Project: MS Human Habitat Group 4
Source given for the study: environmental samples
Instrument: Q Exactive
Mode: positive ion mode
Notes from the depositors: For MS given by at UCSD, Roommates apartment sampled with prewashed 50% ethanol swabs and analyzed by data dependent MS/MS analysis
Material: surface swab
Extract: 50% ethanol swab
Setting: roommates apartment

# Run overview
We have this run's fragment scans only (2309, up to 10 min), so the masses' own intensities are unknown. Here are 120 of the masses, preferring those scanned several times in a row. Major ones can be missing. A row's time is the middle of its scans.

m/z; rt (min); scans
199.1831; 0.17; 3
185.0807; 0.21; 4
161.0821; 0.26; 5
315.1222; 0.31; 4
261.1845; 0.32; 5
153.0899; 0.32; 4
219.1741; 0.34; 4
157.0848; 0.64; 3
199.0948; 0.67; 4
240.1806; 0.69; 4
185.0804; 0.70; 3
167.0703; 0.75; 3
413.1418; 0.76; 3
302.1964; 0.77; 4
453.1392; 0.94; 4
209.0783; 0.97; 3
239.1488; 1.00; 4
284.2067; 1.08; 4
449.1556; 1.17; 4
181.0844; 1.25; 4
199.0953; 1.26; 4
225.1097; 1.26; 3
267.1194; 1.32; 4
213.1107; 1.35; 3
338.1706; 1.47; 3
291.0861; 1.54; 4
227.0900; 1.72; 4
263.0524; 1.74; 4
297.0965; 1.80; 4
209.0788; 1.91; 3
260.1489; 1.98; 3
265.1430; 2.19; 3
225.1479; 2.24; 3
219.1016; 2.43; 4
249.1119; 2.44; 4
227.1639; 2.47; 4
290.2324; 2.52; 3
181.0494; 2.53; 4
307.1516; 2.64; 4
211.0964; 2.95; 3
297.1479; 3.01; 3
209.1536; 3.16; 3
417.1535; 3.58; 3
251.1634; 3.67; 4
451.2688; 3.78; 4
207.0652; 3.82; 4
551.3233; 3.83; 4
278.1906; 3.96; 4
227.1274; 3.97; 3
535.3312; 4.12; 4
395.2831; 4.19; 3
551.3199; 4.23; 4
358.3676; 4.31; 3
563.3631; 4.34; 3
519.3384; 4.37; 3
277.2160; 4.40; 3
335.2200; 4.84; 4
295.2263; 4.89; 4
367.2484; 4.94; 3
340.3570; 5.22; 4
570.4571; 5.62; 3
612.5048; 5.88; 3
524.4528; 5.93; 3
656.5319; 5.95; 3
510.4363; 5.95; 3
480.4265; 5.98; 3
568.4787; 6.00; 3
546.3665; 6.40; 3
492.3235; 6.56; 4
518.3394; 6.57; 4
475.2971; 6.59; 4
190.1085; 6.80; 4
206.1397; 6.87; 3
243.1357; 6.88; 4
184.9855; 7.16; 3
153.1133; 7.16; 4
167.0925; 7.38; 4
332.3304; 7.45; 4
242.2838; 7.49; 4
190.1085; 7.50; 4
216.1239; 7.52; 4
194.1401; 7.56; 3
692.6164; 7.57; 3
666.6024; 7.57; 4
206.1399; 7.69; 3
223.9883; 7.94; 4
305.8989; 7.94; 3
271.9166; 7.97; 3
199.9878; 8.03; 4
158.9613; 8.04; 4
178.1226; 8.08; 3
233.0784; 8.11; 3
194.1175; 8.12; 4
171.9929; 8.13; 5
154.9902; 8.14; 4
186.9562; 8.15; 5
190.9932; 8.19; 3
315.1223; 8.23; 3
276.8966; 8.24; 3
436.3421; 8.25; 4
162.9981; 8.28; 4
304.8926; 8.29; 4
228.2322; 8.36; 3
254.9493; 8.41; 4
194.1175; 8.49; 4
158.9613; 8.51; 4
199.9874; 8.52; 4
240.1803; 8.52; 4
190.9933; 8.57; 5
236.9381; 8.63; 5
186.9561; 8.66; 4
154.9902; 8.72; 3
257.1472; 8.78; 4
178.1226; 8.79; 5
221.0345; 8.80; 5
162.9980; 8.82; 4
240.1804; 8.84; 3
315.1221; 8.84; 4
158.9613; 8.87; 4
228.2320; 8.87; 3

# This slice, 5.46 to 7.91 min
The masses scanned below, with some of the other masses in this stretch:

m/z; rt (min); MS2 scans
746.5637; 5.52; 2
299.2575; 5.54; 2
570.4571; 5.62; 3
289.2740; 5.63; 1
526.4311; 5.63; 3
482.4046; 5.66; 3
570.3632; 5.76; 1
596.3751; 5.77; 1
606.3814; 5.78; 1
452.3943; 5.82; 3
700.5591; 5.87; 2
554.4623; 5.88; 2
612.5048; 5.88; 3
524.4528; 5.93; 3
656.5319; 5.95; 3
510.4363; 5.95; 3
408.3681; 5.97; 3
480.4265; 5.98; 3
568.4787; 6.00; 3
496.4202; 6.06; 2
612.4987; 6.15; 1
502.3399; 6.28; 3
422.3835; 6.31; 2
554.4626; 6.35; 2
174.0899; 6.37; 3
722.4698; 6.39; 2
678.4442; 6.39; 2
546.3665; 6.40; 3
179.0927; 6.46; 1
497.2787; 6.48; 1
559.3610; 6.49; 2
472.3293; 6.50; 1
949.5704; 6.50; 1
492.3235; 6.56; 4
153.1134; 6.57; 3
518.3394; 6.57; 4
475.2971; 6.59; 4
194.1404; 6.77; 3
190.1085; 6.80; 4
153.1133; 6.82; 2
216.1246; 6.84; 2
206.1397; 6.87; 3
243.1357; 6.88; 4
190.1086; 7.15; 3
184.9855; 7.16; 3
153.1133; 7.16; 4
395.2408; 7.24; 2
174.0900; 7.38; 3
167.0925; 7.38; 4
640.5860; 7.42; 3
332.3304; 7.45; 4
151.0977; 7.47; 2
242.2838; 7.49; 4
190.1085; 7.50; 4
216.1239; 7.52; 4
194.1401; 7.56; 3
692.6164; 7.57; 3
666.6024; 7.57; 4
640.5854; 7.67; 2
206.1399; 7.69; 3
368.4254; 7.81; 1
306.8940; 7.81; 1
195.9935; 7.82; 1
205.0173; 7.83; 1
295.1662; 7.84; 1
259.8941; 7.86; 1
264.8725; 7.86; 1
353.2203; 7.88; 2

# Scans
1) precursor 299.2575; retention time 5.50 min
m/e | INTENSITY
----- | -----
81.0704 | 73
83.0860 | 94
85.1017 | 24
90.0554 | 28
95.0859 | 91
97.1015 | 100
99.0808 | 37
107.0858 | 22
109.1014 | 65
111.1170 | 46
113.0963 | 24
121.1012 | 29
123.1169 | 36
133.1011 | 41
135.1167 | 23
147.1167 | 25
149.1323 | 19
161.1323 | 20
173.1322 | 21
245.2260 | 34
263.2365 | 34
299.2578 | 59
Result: Ion formula C18H35O3+; adduct and structure open. (p = 1.00).
Peaks:
  m/z 299.2578 C18H35O3+ precursor
  m/z 263.2365 C18H31O+ (2 H2O lost)
  m/z 245.2260 C18H29+ (3 H2O lost)
  m/z 161.1323 C12H17+
  m/z 149.1323 C11H17+
  m/z 147.1167 C11H15+
  m/z 135.1167 C10H15+
  m/z 133.1011 C10H13+
  m/z 123.1169 C9H15+ (C9H20O3 lost)
  m/z 121.1012 C9H13+
  m/z 113.0963 C7H13O+ (C11H22O2 lost)
  m/z 111.1170 C8H15+ (C10H20O3 lost)
  m/z 109.1014 C8H13+ (C10H22O3 lost)
  m/z 107.0858 C8H11+
  m/z 99.0808 C6H11O+
  m/z 97.1015 C7H13+
  m/z 95.0859 C7H11+
  m/z 85.1017 C6H13+
  m/z 83.0860 C6H11+
  m/z 81.0704 C6H9+

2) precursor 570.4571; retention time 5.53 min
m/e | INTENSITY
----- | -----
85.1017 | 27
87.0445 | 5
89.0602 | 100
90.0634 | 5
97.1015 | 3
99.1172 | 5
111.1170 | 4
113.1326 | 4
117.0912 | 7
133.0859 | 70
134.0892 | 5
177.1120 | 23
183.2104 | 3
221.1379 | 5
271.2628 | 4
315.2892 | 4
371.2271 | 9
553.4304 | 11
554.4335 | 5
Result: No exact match. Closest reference: Polidocanol, CCCCCCCCCCCCOCCOCCOCCOCCOCCOCCOCCOCCOCCO ([M+NH4]+ 600.4681), shifted by -30.0106 (-CH2O). Likely C29H60O9, observed as [M+NH4]+. Treat the relationship as a lead only.
Peaks:
  m/z 553.4304 C29H61O9+ (NH3 lost)
  m/z 371.2271 C16H35O9+ (C13H29N lost)
  m/z 271.2628 C17H35O2+
  m/z 221.1379 C10H21O5+
  m/z 183.2104 C13H27+
  m/z 177.1120 C8H17O4+
  m/z 133.0859 C6H13O3+
  m/z 117.0912 C6H13O2+
  m/z 113.1326 C8H17+
  m/z 111.1170 C8H15+
  m/z 99.1172 C7H15+
  m/z 97.1015 C7H13+
  m/z 89.0602 C4H9O2+
  m/z 87.0445 C4H7O2+
  m/z 85.1017 C6H13+

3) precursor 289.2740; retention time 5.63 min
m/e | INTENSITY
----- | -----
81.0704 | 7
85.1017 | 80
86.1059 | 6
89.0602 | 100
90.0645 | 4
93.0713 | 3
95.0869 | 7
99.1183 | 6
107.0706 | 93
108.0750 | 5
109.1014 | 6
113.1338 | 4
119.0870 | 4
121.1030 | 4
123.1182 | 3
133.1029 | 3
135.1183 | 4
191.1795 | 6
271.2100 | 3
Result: Likely formula C17H36O3 ([M+H]+, ion C17H37O3+). (p = 0.99).
Ranked candidates for C17H36O3 [M+H]+:
  2-(2-tridecoxyethoxy)ethanol, CCCCCCCCCCCCCOCCOCCO 0.10
  other 0.90
Peaks:
  m/z 191.1795 C14H23+
  m/z 109.1014 C8H13+
  m/z 107.0706 C4H11O3+ (C13H26 lost)
  m/z 85.1017 C6H13+
  m/z 81.0704 C6H9+

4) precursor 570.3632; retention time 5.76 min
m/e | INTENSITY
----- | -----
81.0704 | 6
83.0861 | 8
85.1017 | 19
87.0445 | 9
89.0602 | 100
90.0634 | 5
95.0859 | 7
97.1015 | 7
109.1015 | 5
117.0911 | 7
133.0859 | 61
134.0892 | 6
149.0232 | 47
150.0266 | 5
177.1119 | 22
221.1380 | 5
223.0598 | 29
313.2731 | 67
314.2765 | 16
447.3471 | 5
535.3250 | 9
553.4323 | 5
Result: Tentative composition C30H52NO9+. (p = 0.75).
Peaks:
  m/z 447.3471 C28H47O4+ (C2H5NO5 lost)
  m/z 313.2731 C19H37O3+
  m/z 223.0598 C11H11O5+
  m/z 221.1380 C10H21O5+
  m/z 177.1119 C8H17O4+
  m/z 149.0232 C8H5O3+
  m/z 133.0859 C6H13O3+
  m/z 117.0911 C6H13O2+
  m/z 109.1015 C8H13+
  m/z 97.1015 C7H13+
  m/z 95.0859 C7H11+
  m/z 89.0602 C4H9O2+
  m/z 87.0445 C4H7O2+
  m/z 85.1017 C6H13+
  m/z 83.0861 C6H11+
  m/z 81.0704 C6H9+

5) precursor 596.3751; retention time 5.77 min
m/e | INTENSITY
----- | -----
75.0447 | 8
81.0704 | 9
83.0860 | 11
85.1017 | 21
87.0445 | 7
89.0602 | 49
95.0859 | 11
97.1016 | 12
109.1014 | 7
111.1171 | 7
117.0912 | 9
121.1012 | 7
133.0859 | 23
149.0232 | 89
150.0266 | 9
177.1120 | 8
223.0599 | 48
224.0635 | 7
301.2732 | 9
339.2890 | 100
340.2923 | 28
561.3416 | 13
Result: Fragments with one fitting formula: 133.0859 C6H13O3+, 121.1012 C9H13+, 117.0912 C6H13O2+, 111.1171 C8H15+, 109.1014 C8H13+, 97.1016 C7H13+, 95.0859 C7H11+, 89.0602 C4H9O2+, 87.0445 C4H7O2+, 85.1017 C6H13+, 83.0860 C6H11+, 81.0704 C6H9+, 75.0447 C3H7O2+.

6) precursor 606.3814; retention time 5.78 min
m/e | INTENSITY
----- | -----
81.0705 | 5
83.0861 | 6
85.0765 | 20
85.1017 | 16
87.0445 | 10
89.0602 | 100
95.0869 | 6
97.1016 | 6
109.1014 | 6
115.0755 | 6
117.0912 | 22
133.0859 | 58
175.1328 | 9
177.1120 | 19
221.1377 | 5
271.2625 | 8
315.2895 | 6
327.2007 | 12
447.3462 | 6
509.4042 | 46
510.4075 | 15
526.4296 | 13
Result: Fragments with one fitting formula: 133.0859 C6H13O3+, 117.0912 C6H13O2+, 115.0755 C6H11O2+, 109.1014 C8H13+, 97.1016 C7H13+, 89.0602 C4H9O2+, 87.0445 C4H7O2+, 85.1017 C6H13+, 85.0765 C4H9N2+, 83.0861 C6H11+.

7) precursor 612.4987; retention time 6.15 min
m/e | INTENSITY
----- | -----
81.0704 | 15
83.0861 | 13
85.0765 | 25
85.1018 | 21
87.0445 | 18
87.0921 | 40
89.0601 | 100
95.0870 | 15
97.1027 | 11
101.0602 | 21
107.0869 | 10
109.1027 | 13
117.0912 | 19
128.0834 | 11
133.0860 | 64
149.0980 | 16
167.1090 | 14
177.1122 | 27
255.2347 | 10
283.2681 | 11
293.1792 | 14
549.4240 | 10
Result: Fragments with one fitting formula: 133.0860 C6H13O3+, 117.0912 C6H13O2+, 101.0602 C5H9O2+, 89.0601 C4H9O2+, 87.0921 C4H11N2+, 87.0445 C4H7O2+, 85.1018 C6H13+, 85.0765 C4H9N2+, 83.0861 C6H11+, 81.0704 C6H9+.

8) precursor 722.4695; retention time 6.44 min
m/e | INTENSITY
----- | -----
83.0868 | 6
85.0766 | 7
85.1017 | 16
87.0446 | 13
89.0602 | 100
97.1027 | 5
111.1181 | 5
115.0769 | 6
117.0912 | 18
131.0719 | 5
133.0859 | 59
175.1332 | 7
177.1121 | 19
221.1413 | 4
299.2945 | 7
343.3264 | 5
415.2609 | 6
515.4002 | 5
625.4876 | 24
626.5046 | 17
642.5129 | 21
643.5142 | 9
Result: Precursor loses SO3 to 642.5129. Fragments with one fitting formula: 133.0859 C6H13O3+, 117.0912 C6H13O2+, 89.0602 C4H9O2+, 87.0446 C4H7O2+, 85.1017 C6H13+, 85.0766 C4H9N2+.

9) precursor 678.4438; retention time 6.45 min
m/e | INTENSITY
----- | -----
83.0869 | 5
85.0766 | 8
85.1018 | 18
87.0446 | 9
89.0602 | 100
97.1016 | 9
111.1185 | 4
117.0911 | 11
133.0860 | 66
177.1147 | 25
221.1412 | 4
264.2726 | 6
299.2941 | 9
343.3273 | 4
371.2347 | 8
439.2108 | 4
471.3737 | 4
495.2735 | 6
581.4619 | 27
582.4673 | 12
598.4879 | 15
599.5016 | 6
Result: Tentative composition C31H68NO12S+. (p = 0.78).
Peaks:
  m/z 581.4619 C31H65O9+ (H3NO3S lost)
  m/z 299.2941 C19H39O2+
  m/z 177.1147 C11H15NO+•
  m/z 133.0860 C6H13O3+
  m/z 117.0911 C6H13O2+
  m/z 97.1016 C7H13+
  m/z 89.0602 C4H9O2+
  m/z 87.0446 C4H7O2+
  m/z 85.1018 C6H13+

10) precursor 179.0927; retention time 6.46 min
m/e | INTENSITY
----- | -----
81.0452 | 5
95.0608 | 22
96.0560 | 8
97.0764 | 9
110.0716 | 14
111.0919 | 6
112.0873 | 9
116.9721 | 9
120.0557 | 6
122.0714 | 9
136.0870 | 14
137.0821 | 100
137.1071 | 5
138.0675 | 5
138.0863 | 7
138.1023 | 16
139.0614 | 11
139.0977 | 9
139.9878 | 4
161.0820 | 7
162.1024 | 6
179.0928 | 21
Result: Likely formula C8H10N4O ([M+H]+, ion C8H11N4O+). (p = 0.84).
Peaks:
  m/z 179.0928 C8H11N4O+ precursor
  m/z 161.0820 C8H9N4+ (H2O lost)
  m/z 139.0614 C5H7N4O+ (C3H4 lost)
  m/z 137.0821 C6H9N4+ (C2H2O lost)
  m/z 136.0870 C7H10N3+ (HNCO lost)
  m/z 122.0714 C6H8N3+ (C2H3NO lost)
  m/z 120.0557 C6H6N3+ (C2H5NO lost)
  m/z 112.0873 C5H10N3+ (C3HNO lost)
  m/z 111.0919 C6H11N2+ (C2N2O lost)
  m/z 110.0716 C5H8N3+ (C3H3NO lost)
  m/z 97.0764 C5H9N2+ (C3H2N2O lost)
  m/z 96.0560 C4H6N3+ (C4H5NO lost)
  m/z 95.0608 C5H7N2+ (C3H4N2O lost)
  m/z 81.0452 C4H5N2+ (C4H6N2O lost)

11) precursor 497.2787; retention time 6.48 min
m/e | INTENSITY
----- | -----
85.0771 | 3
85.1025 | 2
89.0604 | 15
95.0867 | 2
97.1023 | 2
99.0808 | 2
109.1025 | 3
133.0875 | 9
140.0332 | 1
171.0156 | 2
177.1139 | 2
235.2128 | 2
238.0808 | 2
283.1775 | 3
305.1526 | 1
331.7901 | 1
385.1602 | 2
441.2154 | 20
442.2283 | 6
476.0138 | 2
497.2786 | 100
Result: Ion formula C28H43NaO4P+; adduct and structure open. Another ion of the same compound would help confirm this.

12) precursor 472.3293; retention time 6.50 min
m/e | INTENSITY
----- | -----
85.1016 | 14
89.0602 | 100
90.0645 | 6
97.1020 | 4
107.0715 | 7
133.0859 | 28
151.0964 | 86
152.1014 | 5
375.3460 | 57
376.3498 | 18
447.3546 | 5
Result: Tentatively 2-[2-(2-hexadecoxyethoxy)ethoxy]ethyl hydrogen sulfate, CCCCCCCCCCCCCCCCOCCOCCOCCOS(=O)(=O)O or a related isomer (C22H46O7S, [M+NH4]+). (p = 0.65). Likely class: Organic sulfuric acids and derivatives.
Peaks:
  m/z 375.3460 C22H47O4+ (H3NO3S lost)
  m/z 151.0964 C6H15O4+
  m/z 133.0859 C6H13O3+
  m/z 89.0602 C4H9O2+
  m/z 85.1016 C6H13+

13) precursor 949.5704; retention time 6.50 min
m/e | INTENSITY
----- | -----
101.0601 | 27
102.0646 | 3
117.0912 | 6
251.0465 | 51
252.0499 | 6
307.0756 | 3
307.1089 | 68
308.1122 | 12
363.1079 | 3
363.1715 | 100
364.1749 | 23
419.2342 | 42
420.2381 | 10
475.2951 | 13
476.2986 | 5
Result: Fragments with one fitting formula: 117.0912 C6H13O2+, 101.0601 C5H9O2+.

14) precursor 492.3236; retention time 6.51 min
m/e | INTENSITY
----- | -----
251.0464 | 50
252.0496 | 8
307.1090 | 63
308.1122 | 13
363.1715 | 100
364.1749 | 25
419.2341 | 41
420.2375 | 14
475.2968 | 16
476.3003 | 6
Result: Tentatively bis(2,4-ditert-butylphenyl) hydrogen phosphate, CC(C)(C)c1ccc(OP(=O)(O)Oc2ccc(C(C)(C)C)cc2C(C)(C)C)c(C(C)(C)C)c1 (C28H43O4P, [M+NH4]+). (p = 0.64).
Ranked candidates for C28H43O4P [M+NH4]+:
  bis(2,4-ditert-butylphenyl) hydrogen phosphate, CC(C)(C)c1ccc(OP(=O)(O)Oc2ccc(C(C)(C)C)cc2C(C)(C)C)c(C(C)(C)C)c1 0.64
  bis(2,6-ditert-butylphenyl) hydrogen phosphate, CC(C)(C)c1cccc(C(C)(C)C)c1OP(=O)(O)Oc1c(C(C)(C)C)cccc1C(C)(C)C 0.04
  bis(3,5-ditert-butylphenyl) hydrogen phosphate, CC(C)(C)c1cc(OP(=O)(O)Oc2cc(C(C)(C)C)cc(C(C)(C)C)c2)cc(C(C)(C)C)c1 0.03
  other 0.29
Peaks:
  m/z 475.2968 C28H44O4P+ (NH3 lost)
  m/z 419.2341 C24H36O4P+ (C4H11N lost)
  m/z 363.1715 C20H28O4P+ (C8H19N lost)
  m/z 307.1090 C16H20O4P+ (C12H27N lost)
  m/z 251.0464 C12H12O4P+

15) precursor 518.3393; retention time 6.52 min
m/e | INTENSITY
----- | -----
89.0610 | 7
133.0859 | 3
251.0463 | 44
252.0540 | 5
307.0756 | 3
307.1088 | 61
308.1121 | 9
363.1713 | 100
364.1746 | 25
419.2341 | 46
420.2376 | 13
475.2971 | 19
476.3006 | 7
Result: Tentative composition C30H49NO4P+. (p = 0.70).
Peaks:
  m/z 475.2971 C28H44O4P+ (C2H5N lost)
  m/z 419.2341 C24H36O4P+ (C6H13N lost)
  m/z 363.1713 C20H28O4P+ (C10H21N lost)
  m/z 307.1088 C16H20O4P+
  m/z 251.0463 C12H12O4P+

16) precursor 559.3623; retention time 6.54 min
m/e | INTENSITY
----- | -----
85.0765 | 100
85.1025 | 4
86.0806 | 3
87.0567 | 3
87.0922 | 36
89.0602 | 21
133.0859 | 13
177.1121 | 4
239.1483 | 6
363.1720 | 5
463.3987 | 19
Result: Fragments with one fitting formula: 133.0859 C6H13O3+, 89.0602 C4H9O2+, 87.0922 C4H11N2+, 85.0765 C4H9N2+.

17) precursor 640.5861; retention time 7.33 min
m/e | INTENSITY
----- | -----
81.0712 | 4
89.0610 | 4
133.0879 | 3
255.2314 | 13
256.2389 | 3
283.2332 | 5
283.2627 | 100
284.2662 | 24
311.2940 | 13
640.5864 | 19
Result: Tentative composition C39H78NO5+.
Peaks:
  m/z 640.5864 C39H78NO5+ precursor
  m/z 311.2940 C20H39O2+
  m/z 283.2627 C18H35O2+
  m/z 255.2314 C16H31O2+

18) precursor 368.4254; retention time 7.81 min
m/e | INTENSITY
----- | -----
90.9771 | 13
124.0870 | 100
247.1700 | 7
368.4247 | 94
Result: Tentative composition C25H54N+. This scan alone may not settle the call. Some main peaks are unassigned, so the spectrum may be mixed.

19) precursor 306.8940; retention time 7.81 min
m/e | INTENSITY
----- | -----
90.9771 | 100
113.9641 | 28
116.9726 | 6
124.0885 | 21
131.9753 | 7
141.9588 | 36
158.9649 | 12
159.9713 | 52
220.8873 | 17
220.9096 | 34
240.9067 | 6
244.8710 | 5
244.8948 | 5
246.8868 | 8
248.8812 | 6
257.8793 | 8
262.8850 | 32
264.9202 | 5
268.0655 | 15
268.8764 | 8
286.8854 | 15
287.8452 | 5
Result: Likely inorganic or metal-containing ion. (p = 0.65)

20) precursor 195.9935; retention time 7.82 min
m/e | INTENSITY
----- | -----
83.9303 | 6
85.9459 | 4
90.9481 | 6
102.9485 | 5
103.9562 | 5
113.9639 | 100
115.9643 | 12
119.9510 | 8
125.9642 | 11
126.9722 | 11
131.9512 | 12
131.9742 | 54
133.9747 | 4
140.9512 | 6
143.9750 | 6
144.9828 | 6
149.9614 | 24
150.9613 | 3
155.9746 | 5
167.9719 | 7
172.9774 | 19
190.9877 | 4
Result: Likely inorganic or metal-containing ion. (p = 0.80)

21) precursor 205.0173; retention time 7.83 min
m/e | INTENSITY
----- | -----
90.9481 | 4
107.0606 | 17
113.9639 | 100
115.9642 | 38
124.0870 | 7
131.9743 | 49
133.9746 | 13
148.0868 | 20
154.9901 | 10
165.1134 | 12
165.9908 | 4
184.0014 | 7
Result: Likely inorganic or metal-containing ion. This scan alone may not settle the call. (p = 0.78)

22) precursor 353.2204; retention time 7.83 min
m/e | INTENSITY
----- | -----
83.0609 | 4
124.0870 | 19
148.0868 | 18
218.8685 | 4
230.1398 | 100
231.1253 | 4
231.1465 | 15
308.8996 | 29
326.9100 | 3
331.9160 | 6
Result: Reads as magnesium adduct ion (MgC13H35N3O4S+). (p = 0.71)

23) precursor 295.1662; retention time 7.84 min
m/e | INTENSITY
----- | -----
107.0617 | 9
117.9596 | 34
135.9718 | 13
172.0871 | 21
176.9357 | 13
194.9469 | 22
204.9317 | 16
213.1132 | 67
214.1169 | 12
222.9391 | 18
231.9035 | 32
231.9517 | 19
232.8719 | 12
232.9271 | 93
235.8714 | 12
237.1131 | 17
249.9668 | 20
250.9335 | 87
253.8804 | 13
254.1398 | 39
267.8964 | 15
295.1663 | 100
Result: Tentative composition C16H19N6+. This scan alone may not settle the call. Some main peaks are unassigned, so the spectrum may be mixed.

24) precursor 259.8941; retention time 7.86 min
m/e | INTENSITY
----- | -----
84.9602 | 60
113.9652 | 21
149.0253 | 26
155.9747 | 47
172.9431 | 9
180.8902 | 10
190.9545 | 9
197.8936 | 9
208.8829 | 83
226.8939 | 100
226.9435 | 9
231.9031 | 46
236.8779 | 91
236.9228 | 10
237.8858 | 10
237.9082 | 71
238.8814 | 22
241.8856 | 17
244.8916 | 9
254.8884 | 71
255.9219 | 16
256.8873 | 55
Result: Likely inorganic or metal-containing ion. (p = 0.80)

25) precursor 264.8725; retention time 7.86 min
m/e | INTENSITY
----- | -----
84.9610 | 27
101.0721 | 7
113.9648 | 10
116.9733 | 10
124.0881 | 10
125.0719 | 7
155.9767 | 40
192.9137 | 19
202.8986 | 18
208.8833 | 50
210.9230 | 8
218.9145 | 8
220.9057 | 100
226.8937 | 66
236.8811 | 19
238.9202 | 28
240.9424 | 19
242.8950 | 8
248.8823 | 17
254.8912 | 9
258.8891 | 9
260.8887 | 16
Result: Likely inorganic or metal-containing ion. (p = 0.80)

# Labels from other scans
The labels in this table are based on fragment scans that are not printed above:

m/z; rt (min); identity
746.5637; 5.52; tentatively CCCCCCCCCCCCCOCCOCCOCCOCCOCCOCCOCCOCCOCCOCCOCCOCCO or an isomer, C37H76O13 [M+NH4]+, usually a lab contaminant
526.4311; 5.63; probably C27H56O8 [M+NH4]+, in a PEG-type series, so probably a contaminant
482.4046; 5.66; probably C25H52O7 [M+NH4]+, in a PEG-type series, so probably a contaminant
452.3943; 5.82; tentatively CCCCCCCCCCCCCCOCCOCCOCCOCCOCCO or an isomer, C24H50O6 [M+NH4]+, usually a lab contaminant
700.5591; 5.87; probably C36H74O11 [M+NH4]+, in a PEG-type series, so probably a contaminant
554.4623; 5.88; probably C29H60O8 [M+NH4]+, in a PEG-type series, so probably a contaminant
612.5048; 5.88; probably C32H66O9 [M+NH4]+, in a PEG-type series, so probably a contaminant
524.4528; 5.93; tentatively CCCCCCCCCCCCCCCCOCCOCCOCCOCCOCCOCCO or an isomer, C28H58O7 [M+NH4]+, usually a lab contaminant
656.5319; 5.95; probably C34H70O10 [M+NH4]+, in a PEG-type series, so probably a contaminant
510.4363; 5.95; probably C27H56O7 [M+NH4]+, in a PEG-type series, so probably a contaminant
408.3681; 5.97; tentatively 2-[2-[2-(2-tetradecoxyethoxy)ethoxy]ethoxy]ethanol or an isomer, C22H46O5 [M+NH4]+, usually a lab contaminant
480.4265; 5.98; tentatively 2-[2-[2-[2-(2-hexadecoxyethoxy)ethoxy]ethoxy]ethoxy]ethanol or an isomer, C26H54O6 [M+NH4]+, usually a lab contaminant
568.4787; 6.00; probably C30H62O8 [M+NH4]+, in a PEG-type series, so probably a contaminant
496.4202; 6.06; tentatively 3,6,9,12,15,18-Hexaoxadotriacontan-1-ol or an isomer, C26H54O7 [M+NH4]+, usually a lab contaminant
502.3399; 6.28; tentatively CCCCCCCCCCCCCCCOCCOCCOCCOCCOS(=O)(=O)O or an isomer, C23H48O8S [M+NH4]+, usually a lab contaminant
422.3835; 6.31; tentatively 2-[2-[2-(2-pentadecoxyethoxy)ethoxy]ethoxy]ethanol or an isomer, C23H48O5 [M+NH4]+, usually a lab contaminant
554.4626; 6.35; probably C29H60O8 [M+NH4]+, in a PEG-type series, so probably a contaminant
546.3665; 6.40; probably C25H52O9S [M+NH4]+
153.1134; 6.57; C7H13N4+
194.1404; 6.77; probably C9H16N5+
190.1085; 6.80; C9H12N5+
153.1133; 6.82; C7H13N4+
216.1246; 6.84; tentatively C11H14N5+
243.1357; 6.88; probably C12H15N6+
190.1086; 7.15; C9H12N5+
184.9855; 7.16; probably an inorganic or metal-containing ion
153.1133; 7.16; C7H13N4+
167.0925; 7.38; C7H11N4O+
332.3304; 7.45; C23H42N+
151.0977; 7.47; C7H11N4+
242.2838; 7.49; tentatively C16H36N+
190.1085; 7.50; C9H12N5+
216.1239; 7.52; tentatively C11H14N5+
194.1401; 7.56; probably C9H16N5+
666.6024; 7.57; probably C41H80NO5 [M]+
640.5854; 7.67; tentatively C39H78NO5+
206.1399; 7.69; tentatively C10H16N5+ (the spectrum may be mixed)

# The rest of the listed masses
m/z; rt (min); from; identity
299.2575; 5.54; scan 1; C18H35O3+
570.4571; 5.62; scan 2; probably C29H60O9 [M+NH4]+, in a PEG-type series, so probably a contaminant
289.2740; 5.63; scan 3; probably C17H36O3 [M+H]+, in a PEG-type series, so probably a contaminant
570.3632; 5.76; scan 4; tentatively C30H52NO9+
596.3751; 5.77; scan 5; no label
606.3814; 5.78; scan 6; no label
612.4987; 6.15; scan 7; no label
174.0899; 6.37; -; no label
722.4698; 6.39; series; probably an ethoxylated polymer, one of a series with steps of C2H4O
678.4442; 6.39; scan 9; tentatively C31H68NO12S+, in a PEG-type series, so probably a contaminant
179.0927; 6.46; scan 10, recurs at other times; probably C8H10N4O [M+H]+ (perhaps background, or a peak's tail)
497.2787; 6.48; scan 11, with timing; probably [M+Na]+ of the molecule that gives 492.3235 (C28H43O4P), usually a lab contaminant
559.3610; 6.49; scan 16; no label
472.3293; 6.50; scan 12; tentatively 2-[2-(2-hexadecoxyethoxy)ethoxy]ethyl hydrogen sulfate or an isomer, C22H46O7S [M+NH4]+, usually a lab contaminant
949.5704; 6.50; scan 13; no label
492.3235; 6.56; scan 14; tentatively bis(2,4-ditert-butylphenyl) hydrogen phosphate, C28H43O4P [M+NH4]+, usually a lab contaminant
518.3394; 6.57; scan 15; tentatively C30H49NO4P+
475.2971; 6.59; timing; probably [M+H]+ of the molecule that gives 492.3235 (C28H43O4P), usually a lab contaminant
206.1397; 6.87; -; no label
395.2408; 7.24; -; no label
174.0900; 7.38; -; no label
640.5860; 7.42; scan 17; tentatively C39H78NO5+
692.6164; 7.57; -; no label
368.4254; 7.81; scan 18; tentatively C25H54N+ (the spectrum may be mixed)
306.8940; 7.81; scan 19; probably an inorganic or metal-containing ion
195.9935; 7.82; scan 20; probably an inorganic or metal-containing ion
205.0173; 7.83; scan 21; probably an inorganic or metal-containing ion
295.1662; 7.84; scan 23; tentatively C16H19N6+ (the spectrum may be mixed)
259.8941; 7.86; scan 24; probably an inorganic or metal-containing ion
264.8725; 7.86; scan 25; probably an inorganic or metal-containing ion
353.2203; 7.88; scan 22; probably a magnesium adduct ion

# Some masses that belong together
- At 6.56 min, 3 masses probably come from one molecule, tentatively bis(2,4-ditert-butylphenyl) hydrogen phosphate (C28H43O4P), usually a lab contaminant: 492.3235 [M+NH4]+, 475.2971 [M+H]+ and 497.2787 [M+Na]+.